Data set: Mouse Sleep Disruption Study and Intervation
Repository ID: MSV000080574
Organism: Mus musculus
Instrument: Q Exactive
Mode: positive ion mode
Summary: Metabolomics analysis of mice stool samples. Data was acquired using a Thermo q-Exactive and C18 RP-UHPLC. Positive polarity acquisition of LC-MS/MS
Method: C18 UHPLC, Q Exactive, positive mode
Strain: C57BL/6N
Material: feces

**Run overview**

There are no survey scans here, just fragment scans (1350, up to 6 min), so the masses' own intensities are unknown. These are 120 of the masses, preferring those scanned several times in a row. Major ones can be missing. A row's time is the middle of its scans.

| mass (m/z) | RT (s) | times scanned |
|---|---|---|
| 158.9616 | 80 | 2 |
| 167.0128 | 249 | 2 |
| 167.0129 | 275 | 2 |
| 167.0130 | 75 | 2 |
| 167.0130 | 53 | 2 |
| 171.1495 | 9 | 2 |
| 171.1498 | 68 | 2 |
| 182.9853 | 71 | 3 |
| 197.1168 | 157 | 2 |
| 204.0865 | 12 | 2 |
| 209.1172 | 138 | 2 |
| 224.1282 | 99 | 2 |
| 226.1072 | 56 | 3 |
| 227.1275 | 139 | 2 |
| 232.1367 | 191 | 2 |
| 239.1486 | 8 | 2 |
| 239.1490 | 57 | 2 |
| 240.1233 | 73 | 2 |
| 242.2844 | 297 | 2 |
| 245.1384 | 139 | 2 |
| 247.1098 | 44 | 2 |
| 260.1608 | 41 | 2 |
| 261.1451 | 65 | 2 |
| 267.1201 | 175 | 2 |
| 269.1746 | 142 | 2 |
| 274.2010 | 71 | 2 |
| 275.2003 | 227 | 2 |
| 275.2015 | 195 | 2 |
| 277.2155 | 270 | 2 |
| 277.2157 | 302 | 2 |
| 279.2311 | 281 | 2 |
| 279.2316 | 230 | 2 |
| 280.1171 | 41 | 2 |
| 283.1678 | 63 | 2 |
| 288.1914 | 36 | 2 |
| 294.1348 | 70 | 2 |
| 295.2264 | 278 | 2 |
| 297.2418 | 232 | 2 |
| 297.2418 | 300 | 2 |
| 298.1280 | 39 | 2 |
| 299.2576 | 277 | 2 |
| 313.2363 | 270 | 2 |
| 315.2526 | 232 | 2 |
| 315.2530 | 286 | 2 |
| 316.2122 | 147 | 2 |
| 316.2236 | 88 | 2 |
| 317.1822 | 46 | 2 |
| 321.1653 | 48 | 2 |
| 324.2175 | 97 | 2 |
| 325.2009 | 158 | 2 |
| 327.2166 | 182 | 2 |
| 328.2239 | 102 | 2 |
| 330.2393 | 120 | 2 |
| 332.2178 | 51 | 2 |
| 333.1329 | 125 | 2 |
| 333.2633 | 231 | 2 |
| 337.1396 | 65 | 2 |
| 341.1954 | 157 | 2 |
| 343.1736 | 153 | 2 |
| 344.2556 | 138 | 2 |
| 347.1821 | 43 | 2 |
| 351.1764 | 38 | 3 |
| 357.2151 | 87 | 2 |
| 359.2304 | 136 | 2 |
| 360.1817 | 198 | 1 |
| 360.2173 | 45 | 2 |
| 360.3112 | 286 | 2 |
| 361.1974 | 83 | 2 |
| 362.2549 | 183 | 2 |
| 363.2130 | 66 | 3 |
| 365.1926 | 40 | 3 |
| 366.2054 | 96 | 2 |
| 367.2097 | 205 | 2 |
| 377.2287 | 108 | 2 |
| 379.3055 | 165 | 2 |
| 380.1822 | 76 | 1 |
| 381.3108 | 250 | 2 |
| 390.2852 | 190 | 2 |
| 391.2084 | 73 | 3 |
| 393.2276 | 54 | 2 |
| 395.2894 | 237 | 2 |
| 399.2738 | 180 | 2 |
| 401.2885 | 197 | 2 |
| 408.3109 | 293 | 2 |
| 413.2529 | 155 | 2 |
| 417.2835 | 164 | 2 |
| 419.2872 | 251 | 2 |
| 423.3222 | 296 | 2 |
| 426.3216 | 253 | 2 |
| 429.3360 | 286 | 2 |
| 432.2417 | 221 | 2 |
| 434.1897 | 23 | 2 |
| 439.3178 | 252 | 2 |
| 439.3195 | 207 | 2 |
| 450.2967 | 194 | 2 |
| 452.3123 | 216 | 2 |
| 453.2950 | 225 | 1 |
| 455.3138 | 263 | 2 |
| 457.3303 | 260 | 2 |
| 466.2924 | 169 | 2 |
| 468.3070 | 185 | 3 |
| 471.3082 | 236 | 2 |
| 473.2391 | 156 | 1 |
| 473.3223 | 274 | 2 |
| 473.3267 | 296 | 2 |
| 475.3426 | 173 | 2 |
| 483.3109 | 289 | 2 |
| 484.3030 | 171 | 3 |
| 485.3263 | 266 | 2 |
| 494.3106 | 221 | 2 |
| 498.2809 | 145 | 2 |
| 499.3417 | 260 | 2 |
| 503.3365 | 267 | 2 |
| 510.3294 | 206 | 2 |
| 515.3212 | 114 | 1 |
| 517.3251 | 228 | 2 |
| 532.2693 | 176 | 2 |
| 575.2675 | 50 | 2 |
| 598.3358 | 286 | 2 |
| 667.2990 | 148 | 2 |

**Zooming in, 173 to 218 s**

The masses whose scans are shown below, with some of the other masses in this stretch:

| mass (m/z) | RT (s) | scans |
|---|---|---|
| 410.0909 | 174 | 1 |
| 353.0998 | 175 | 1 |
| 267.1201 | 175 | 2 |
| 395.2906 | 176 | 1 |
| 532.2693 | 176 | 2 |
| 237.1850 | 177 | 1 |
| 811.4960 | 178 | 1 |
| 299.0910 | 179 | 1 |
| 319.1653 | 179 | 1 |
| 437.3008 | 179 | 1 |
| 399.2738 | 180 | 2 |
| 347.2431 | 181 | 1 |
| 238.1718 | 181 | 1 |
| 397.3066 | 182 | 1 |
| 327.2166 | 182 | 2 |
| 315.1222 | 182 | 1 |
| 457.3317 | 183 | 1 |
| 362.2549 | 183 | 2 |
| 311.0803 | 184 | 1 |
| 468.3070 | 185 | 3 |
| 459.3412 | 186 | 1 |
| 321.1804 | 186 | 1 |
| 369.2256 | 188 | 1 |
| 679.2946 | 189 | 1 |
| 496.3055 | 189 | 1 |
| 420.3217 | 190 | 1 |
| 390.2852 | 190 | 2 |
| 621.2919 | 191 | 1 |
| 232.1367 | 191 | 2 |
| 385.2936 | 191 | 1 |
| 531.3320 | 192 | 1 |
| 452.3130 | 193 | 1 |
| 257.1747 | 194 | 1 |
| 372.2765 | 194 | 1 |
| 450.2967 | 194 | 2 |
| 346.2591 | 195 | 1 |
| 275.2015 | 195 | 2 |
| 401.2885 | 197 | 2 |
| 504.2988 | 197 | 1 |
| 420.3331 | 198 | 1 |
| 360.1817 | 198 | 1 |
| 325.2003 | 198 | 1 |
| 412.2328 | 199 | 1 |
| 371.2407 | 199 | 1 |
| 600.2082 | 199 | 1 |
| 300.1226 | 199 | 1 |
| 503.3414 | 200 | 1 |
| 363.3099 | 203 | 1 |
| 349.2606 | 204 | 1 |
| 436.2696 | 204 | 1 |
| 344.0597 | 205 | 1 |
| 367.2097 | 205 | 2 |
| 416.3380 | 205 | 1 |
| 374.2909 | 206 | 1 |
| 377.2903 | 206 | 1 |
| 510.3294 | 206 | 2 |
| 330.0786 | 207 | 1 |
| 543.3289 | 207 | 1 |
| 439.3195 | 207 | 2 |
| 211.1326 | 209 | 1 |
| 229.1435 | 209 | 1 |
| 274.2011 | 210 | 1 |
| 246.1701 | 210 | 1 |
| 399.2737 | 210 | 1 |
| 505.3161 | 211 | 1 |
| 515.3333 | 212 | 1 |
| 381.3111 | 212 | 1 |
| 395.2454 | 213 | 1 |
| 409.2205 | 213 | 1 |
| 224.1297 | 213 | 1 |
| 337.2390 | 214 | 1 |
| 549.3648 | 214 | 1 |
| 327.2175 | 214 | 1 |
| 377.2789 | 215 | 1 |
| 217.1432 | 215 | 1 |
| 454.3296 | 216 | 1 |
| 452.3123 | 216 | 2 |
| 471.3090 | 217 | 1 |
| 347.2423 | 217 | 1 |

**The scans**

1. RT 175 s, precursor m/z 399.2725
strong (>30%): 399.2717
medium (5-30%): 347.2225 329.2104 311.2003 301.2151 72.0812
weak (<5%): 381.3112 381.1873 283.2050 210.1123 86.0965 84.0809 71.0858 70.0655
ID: Small ions: 86.0965 C5H12N+, 84.0809 C5H10N+, 72.0812 C4H10N+, 71.0858 C5H11+, 70.0655 C4H8N+. Often a marker: 86.0965 (leucine or isoleucine immonium), 84.0809 (lysine or pipecolate immonium), 70.0655 (proline immonium); isomers are possible. No confident formula. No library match.

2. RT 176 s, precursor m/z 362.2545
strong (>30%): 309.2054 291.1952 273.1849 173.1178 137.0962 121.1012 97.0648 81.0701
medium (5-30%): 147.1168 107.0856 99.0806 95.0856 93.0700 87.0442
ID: Likely formula C18H32O6 ([M+NH4]+, ion C18H36NO6+).
Chance of each structure for C18H32O6 [M+NH4]+:
  13% delta14-10-PhytoF, CCC(O)C=CC1OC(C(O)CCCCCCCC(=O)O)CC1O
  9% delta14-9-PhytoF, CCC(O)C=CC(O)C1CC(O)C(CCCCCCCC(=O)O)O1
  4% delta10-13-PhytoF, CCC1OC(C(O)C=CC(O)CCCCCCCC(=O)O)CC1O
  4% FA 18:2+4O, CCC(O)C1CC(O)C(C=CC(O)CCCCCCCC(=O)O)O1
  70% not listed
Assigned peaks:
  m/z 81.0701 C6H9+
  m/z 87.0442 C4H7O2+
  m/z 93.0700 C7H9+
  m/z 95.0856 C7H11+
  m/z 97.0648 C6H9O+
  m/z 99.0806 C6H11O+
  m/z 107.0856 C8H11+
  m/z 137.0962 C9H13O+
  m/z 147.1168 C11H15+
  m/z 173.1178 C9H17O3+
  m/z 273.1849 C18H25O2+
  m/z 291.1952 C18H27O3+
  m/z 309.2054 C18H29O4+ (2 H2O + NH3 lost)

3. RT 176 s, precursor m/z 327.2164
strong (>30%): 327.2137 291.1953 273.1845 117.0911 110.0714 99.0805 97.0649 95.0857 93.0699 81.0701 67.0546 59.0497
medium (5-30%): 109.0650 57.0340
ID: Neutral losses: 2 H2O to 291.1953, 3 H2O to 273.1845. Small ions: 95.0857 C7H11+, 93.0699 C7H9+, 81.0701 C6H9+, 67.0546 C5H7+, 59.0497 C3H7O+, 57.0340 C3H5O+. No confident formula. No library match.

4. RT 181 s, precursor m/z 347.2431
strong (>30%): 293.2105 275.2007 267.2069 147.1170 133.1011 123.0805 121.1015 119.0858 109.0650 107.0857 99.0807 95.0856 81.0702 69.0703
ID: Likely formula C18H34O6 ([M+H]+, ion C18H35O6+).
Assigned peaks:
  m/z 69.0703 C5H9+
  m/z 81.0702 C6H9+
  m/z 95.0856 C7H11+
  m/z 99.0807 C6H11O+
  m/z 107.0857 C8H11+
  m/z 109.0650 C7H9O+
  m/z 119.0858 C9H11+
  m/z 123.0805 C8H11O+
  m/z 133.1011 C10H13+
  m/z 147.1170 C11H15+
  m/z 275.2007 C18H27O2+
  m/z 293.2105 C18H29O3+ (3 H2O lost)

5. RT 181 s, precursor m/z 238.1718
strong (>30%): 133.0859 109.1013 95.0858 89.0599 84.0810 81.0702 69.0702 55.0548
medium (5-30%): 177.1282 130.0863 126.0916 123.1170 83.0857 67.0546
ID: No confident formula. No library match.

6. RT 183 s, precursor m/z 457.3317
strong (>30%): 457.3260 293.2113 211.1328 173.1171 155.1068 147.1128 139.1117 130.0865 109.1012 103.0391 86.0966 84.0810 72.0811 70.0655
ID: Small ions: 147.1128 C6H15N2O2+, 109.1012 C8H13+, 103.0391 C4H7O3+, 86.0966 C5H12N+, 84.0810 C5H10N+, 72.0811 C4H10N+, 70.0655 C4H8N+. Often a marker: 86.0966 (leucine or isoleucine immonium), 84.0810 (lysine or pipecolate immonium), 70.0655 (proline immonium); isomers are possible. No confident formula. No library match.

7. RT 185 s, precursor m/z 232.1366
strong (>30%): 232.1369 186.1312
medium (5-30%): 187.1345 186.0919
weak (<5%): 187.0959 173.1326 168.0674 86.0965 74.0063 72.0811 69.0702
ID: Likely formula C11H21NO2S ([M+H]+, ion C11H22NO2S+). Class: Carboxylic acids and derivatives.
Chance of each structure for C11H21NO2S [M+H]+:
  35% 2-heptyl-1,3-thiazolidine-4-carboxylic acid, CCCCCCCC1NC(C(=O)O)CS1
  3% 2-hexyl-1,3-thiazinane-4-carboxylic acid, CCCCCCC1NC(C(=O)O)CCS1
  62% not listed
Assigned peaks:
  m/z 69.0702 C5H9+
  m/z 74.0063 C2H4NS+
  m/z 186.1312 C10H20NS+ (CH2O2 lost)
  m/z 232.1369 C11H22NO2S+ (precursor)

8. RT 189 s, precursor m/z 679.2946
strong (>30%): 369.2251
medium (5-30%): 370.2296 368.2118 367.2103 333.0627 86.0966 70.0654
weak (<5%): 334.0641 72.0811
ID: Small ions: 86.0966 C5H12N+, 70.0654 C4H8N+. No confident formula. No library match.

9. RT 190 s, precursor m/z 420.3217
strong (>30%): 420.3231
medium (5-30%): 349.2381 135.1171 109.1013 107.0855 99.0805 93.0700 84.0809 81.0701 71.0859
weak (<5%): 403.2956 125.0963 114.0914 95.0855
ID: Best ion formula, uncertain: C24H42N3O3+.
Assigned peaks:
  m/z 71.0859 C5H11+
  m/z 81.0701 C6H9+
  m/z 84.0809 C5H10N+
  m/z 93.0700 C7H9+
  m/z 95.0855 C7H11+
  m/z 99.0805 C6H11O+
  m/z 107.0855 C8H11+
  m/z 109.1013 C8H13+
  m/z 114.0914 C6H12NO+
  m/z 125.0963 C8H13O+
  m/z 135.1171 C10H15+
  m/z 349.2381 C19H31N3O3+•
  m/z 403.2956 C24H39N2O3+ (NH3 lost)
  m/z 420.3231 C24H42N3O3+ (precursor)

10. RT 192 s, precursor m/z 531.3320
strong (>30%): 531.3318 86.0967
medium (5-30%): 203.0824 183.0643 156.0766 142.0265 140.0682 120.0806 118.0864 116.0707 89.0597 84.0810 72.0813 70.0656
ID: Small ions: 156.0766 C6H10N3O2+, 120.0806 C8H10N+, 118.0864 C5H12NO2+, 116.0707 C5H10NO2+, 89.0597 C4H9O2+, 86.0967 C5H12N+, 84.0810 C5H10N+, 72.0813 C4H10N+, 70.0656 C4H8N+. Often a marker: 120.0806 (phenylalanine immonium), 89.0597 (polyethylene glycol unit), 86.0967 (leucine or isoleucine immonium); isomers are possible. No confident formula. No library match.

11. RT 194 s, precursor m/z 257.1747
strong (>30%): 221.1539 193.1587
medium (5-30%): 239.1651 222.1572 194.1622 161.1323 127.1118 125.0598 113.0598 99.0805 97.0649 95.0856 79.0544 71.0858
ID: The ion is C14H25O4+.
Assigned peaks:
  m/z 71.0858 C5H11+
  m/z 79.0544 C6H7+
  m/z 95.0856 C7H11+
  m/z 97.0649 C6H9O+
  m/z 99.0805 C6H11O+
  m/z 113.0598 C6H9O2+
  m/z 125.0598 C7H9O2+
  m/z 127.1118 C8H15O+
  m/z 161.1323 C12H17+
  m/z 193.1587 C13H21O+ (CH2O2 + H2O lost)
  m/z 221.1539 C14H21O2+ (2 H2O lost)
  m/z 239.1651 C14H23O3+ (H2O lost)

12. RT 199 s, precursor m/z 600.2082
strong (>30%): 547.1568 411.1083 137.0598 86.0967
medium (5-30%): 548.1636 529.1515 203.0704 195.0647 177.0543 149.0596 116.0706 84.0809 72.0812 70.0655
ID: The ion is C30H34NO12+.
Assigned peaks:
  m/z 137.0598 C8H9O2+
  m/z 149.0596 C9H9O2+
  m/z 177.0543 C10H9O3+
  m/z 195.0647 C10H11O4+
  m/z 203.0704 C12H11O3+
  m/z 411.1083 C22H19O8+
  m/z 529.1515 C30H25O9+

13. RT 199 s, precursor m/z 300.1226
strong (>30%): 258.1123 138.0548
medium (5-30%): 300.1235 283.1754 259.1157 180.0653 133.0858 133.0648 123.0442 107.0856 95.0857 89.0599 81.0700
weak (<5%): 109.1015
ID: Likely formula C17H17NO4 ([M+H]+, ion C17H18NO4+).
Assigned peaks:
  m/z 81.0700 C6H9+
  m/z 95.0857 C7H11+
  m/z 107.0856 C8H11+
  m/z 109.1015 C8H13+
  m/z 123.0442 C7H7O2+
  m/z 133.0648 C9H9O+
  m/z 138.0548 C7H8NO2+
  m/z 180.0653 C9H10NO3+
  m/z 258.1123 C15H16NO3+ (C2H2O lost)
  m/z 300.1235 C17H18NO4+ (precursor)

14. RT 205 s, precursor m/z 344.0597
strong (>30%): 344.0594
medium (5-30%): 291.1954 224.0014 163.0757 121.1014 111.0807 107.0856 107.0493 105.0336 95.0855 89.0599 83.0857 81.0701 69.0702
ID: Small ions: 107.0856 C8H11+, 95.0855 C7H11+, 89.0599 C4H9O2+, 83.0857 C6H11+, 81.0701 C6H9+, 69.0702 C5H9+. Often a marker: 89.0599 (polyethylene glycol unit); isomers are possible. Candidate ion formulas, none certain: C11H15NNaO10+ 0.13; C17H14NO5S+ 0.12. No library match.

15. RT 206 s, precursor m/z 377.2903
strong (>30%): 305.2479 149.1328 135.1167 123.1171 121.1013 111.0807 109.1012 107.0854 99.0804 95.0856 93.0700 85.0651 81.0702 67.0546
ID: The ion is C20H41O6+.
Assigned peaks:
  m/z 67.0546 C5H7+
  m/z 81.0702 C6H9+
  m/z 85.0651 C5H9O+
  m/z 93.0700 C7H9+
  m/z 95.0856 C7H11+
  m/z 99.0804 C6H11O+
  m/z 107.0854 C8H11+
  m/z 109.1012 C8H13+
  m/z 111.0807 C7H11O+
  m/z 123.1171 C9H15+
  m/z 135.1167 C10H15+
  m/z 149.1328 C11H17+
  m/z 305.2479 C20H33O2+

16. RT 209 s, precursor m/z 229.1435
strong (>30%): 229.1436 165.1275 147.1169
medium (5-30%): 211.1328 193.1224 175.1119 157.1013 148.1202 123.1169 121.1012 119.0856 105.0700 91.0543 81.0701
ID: C12H20O4, [M+H]+: FA 12:2;O2 or an isomer (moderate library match).
Assigned peaks:
  m/z 81.0701 C6H9+
  m/z 91.0543 C7H7+
  m/z 105.0700 C8H9+
  m/z 119.0856 C9H11+
  m/z 123.1169 C9H15+
  m/z 147.1169 C11H15+
  m/z 157.1013 C12H13+
  m/z 165.1275 C11H17O+ (CH2O2 + H2O lost)
  m/z 175.1119 C12H15O+ (3 H2O lost)
  m/z 193.1224 C12H17O2+ (2 H2O lost)
  m/z 229.1436 C12H21O4+ (precursor)

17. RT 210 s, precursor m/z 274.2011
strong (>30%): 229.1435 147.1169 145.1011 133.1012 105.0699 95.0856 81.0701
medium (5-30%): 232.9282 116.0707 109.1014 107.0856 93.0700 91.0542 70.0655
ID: Best ion formula, uncertain: C14H28NO4+.
Assigned peaks:
  m/z 70.0655 C4H8N+
  m/z 81.0701 C6H9+
  m/z 91.0542 C7H7+
  m/z 93.0700 C7H9+
  m/z 95.0856 C7H11+
  m/z 105.0699 C8H9+
  m/z 107.0856 C8H11+
  m/z 109.1014 C8H13+
  m/z 116.0707 C5H10NO2+
  m/z 133.1012 C10H13+
  m/z 145.1011 C11H13+
  m/z 147.1169 C11H15+
  m/z 229.1435 C12H21O4+ (C2H7N lost)

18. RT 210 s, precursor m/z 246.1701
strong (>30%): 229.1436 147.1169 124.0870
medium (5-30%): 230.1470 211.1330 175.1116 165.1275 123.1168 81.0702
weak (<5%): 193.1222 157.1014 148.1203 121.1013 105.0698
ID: Appears at about the same time as scan 16, and together they fit one molecule, C12H20O4, as [M+H]+ there and [M+NH4]+ here. A weak lead: FA 12:2;O2, C12H20O4, [M+NH4]+.
Assigned peaks:
  m/z 81.0702 C6H9+
  m/z 105.0698 C8H9+
  m/z 123.1168 C9H15+
  m/z 147.1169 C11H15+
  m/z 165.1275 C11H17O+
  m/z 175.1116 C12H15O+
  m/z 211.1330 C12H19O3+ (H2O + NH3 lost)
  m/z 229.1436 C12H21O4+ (NH3 lost)

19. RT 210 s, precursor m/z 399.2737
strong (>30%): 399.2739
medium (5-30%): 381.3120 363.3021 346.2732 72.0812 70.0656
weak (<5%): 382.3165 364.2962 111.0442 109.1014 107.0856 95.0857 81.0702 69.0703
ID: Small ions: 109.1014 C8H13+, 107.0856 C8H11+, 95.0857 C7H11+, 81.0702 C6H9+, 72.0812 C4H10N+, 70.0656 C4H8N+, 69.0703 C5H9+. Often a marker: 70.0656 (proline immonium); isomers are possible. No confident formula. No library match.

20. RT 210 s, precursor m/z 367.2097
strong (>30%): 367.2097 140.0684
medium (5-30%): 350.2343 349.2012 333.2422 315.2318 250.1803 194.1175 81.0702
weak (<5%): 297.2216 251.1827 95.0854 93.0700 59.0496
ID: Best ion formula, uncertain: C18H32NaO6+. A better scan would help confirm this.

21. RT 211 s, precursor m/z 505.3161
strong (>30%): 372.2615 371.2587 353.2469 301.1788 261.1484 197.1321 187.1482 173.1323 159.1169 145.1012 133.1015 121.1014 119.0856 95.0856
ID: Small ions: 173.1323 C13H17+, 159.1169 C12H15+, 145.1012 C11H13+, 133.1015 C10H13+, 119.0856 C9H11+, 95.0856 C7H11+. No confident formula. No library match.

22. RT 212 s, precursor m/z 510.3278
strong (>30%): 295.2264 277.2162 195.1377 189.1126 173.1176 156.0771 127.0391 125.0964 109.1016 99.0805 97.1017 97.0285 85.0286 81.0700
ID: Likely formula C24H44O10 ([M+NH4]+, ion C24H48NO10+).
Assigned peaks:
  m/z 81.0700 C6H9+
  m/z 85.0286 C4H5O2+
  m/z 97.0285 C5H5O2+
  m/z 97.1017 C7H13+
  m/z 99.0805 C6H11O+
  m/z 109.1016 C8H13+
  m/z 125.0964 C8H13O+
  m/z 127.0391 C6H7O3+
  m/z 173.1176 C9H17O3+
  m/z 189.1126 C9H17O4+
  m/z 195.1377 C12H19O2+
  m/z 277.2162 C18H29O2+

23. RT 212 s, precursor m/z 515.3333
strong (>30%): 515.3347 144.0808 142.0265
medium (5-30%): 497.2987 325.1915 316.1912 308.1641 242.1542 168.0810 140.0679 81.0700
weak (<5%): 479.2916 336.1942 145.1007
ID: Small ions: 145.1007 C11H13+, 144.0808 C10H10N+, 81.0700 C6H9+. No confident formula. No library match.

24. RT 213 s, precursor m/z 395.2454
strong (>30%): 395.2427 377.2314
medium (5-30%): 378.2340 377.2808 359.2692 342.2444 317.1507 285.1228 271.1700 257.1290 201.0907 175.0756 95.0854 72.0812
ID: Neutral losses: HCl to 359.2692. Small ions: 95.0854 C7H11+, 72.0812 C4H10N+. No confident formula. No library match.

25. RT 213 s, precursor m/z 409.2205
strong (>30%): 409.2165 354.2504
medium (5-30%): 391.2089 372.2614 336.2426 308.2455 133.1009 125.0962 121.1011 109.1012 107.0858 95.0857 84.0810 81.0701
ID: Neutral losses: H2O to 391.2089. Small ions: 133.1009 C10H13+, 109.1012 C8H13+, 107.0858 C8H11+, 95.0857 C7H11+, 84.0810 C5H10N+, 81.0701 C6H9+. Often a marker: 84.0810 (lysine or pipecolate immonium); isomers are possible. No confident formula. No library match.

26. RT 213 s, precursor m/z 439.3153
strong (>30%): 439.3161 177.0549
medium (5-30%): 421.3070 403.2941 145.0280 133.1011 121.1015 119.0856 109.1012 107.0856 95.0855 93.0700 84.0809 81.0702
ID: Neutral losses: H2O to 421.3070, 2 H2O to 403.2941. Small ions: 133.1011 C10H13+, 119.0856 C9H11+, 109.1012 C8H13+, 107.0856 C8H11+, 95.0855 C7H11+, 93.0700 C7H9+, 84.0809 C5H10N+, 81.0702 C6H9+. Often a marker: 84.0809 (lysine or pipecolate immonium); isomers are possible. No confident formula. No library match.

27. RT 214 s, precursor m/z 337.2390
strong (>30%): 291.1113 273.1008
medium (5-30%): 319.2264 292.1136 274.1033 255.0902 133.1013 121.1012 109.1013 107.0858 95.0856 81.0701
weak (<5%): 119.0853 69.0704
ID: The ion is C20H33O4+. A better scan would help confirm this. Some main peaks are unassigned, so the spectrum may be mixed.

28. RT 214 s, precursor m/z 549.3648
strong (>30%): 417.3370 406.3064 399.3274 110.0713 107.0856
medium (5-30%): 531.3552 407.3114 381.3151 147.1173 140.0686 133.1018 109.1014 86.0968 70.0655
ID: Neutral losses: H2O to 531.3552. Small ions: 147.1173 C11H15+, 133.1018 C10H13+, 109.1014 C8H13+, 107.0856 C8H11+, 86.0968 C5H12N+, 70.0655 C4H8N+. Often a marker: 86.0968 (leucine or isoleucine immonium), 70.0655 (proline immonium); isomers are possible. Candidate ion formulas, none certain: C29H49N4O6+ 0.35. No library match.

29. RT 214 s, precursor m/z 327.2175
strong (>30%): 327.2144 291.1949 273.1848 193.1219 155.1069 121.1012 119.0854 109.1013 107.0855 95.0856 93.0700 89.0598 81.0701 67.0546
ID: Neutral losses: 3 H2O to 273.1848. Small ions: 119.0854 C9H11+, 109.1013 C8H13+, 107.0855 C8H11+, 95.0856 C7H11+, 93.0700 C7H9+, 89.0598 C4H9O2+, 81.0701 C6H9+, 67.0546 C5H7+. Often a marker: 89.0598 (polyethylene glycol unit); isomers are possible. No confident formula. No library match.

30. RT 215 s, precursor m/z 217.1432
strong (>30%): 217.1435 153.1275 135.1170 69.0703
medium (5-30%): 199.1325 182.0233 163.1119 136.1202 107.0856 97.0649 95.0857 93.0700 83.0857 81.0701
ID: [M+H]+ of C11H20O4; best candidate, uncertain: Undecanedioic acid, O=C(O)CCCCCCCCCC(=O)O.
Chance of each structure for C11H20O4 [M+H]+:
  65% Undecanedioic acid, O=C(O)CCCCCCCCCC(=O)O
  35% not listed
Assigned peaks:
  m/z 69.0703 C5H9+
  m/z 81.0701 C6H9+
  m/z 83.0857 C6H11+
  m/z 93.0700 C7H9+
  m/z 95.0857 C7H11+
  m/z 97.0649 C6H9O+
  m/z 107.0856 C8H11+
  m/z 135.1170 C10H15+
  m/z 153.1275 C10H17O+ (CH2O2 + H2O lost)
  m/z 163.1119 C11H15O+ (3 H2O lost)
  m/z 199.1325 C11H19O3+ (H2O lost)
  m/z 217.1435 C11H21O4+ (precursor)

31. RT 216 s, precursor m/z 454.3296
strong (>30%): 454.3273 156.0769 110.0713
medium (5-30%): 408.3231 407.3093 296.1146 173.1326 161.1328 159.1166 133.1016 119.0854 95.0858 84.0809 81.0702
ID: Neutral losses: CH2O2 to 408.3231. Candidate ion formulas, none certain: C24H44N3O5+ 0.52. If right, neutral C24H43N3O5, [M+H]+. Assuming C24H44N3O5+: peaks explained: 408.3231 C23H42N3O3+, 173.1326 C13H17+, 161.1328 C12H17+, 159.1166 C12H15+, 156.0769 C6H10N3O2+, 133.1016 C10H13+, 119.0854 C9H11+, 110.0713 C5H8N3+, 95.0858 C7H11+, 84.0809 C5H10N+, 81.0702 C6H9+. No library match.

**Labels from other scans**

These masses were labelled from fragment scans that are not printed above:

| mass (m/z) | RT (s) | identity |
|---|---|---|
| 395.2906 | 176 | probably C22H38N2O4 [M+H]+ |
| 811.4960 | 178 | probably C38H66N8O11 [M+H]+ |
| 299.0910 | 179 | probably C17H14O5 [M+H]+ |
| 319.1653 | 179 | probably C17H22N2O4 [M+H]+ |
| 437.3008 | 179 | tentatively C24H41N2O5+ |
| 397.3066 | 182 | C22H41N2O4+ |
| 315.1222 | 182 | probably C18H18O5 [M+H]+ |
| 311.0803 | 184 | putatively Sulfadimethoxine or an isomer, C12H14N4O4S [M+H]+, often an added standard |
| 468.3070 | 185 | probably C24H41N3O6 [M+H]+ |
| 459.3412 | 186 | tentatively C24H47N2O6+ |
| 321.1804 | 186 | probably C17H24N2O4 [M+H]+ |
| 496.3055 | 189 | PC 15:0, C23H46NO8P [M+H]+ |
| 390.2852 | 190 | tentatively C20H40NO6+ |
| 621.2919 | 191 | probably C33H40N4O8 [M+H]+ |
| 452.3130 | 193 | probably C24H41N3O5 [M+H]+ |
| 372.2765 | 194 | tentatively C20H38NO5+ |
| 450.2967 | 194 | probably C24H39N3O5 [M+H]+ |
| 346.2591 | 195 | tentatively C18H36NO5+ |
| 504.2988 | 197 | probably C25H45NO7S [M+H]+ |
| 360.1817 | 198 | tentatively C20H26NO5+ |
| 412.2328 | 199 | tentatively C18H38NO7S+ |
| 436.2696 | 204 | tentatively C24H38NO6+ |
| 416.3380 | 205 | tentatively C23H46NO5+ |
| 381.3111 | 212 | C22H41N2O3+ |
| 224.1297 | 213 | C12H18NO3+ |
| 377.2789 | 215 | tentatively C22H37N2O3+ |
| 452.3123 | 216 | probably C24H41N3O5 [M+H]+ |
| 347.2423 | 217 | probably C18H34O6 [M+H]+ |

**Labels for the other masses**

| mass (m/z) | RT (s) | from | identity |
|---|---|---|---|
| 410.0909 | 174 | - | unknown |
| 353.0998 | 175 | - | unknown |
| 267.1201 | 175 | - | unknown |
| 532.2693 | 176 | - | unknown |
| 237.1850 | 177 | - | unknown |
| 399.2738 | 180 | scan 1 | unknown |
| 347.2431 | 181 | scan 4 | probably C18H34O6 [M+H]+ |
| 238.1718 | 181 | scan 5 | unknown |
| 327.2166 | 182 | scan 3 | unknown |
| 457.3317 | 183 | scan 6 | unknown |
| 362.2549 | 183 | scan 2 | probably C18H32O6 [M+NH4]+ |
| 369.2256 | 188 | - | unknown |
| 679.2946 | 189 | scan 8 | unknown |
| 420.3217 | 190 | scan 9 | tentatively C24H42N3O3+ |
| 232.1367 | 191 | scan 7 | probably C11H21NO2S [M+H]+ |
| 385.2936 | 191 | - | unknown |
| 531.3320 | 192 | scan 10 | unknown |
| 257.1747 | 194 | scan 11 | C14H25O4+ |
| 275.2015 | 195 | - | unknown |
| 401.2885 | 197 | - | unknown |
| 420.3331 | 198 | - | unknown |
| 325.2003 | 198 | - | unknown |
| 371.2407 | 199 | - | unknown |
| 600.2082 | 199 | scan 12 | C30H34NO12+ |
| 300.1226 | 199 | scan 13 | probably C17H17NO4 [M+H]+ |
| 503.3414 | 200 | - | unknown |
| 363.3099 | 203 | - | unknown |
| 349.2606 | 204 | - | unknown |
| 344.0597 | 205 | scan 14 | unknown |
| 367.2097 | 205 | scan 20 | tentatively C18H32NaO6+ |
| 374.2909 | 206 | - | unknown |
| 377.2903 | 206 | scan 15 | C20H41O6+ |
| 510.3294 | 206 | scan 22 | probably C24H44O10 [M+NH4]+ |
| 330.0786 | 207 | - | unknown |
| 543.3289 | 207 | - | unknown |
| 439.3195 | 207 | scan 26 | unknown |
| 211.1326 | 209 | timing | probably [M+H-H2O]+ of the molecule that gives 229.1435 (tentatively FA 12:2;O2 or an isomer) |
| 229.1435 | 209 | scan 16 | tentatively FA 12:2;O2 or an isomer, C12H20O4 [M+H]+ |
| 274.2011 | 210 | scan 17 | tentatively C14H28NO4+ |
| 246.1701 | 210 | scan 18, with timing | probably [M+NH4]+ of the molecule that gives 229.1435 (tentatively FA 12:2;O2 or an isomer) |
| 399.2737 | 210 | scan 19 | unknown |
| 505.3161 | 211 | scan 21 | unknown |
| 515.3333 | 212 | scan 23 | unknown |
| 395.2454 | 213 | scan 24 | unknown |
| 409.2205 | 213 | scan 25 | unknown |
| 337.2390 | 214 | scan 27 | probably C20H33O4+ (the spectrum may be mixed) |
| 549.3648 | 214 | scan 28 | unknown |
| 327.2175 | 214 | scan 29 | unknown |
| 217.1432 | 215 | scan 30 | tentatively Undecanedioic acid, C11H20O4 [M+H]+ |
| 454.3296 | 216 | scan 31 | unknown |
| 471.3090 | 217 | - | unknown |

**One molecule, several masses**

- At 209 s, 3 masses probably come from one molecule, tentatively FA 12:2;O2 or an isomer (C12H20O4): 229.1435 [M+H]+, 246.1701 [M+NH4]+ and 211.1326 [M+H-H2O]+.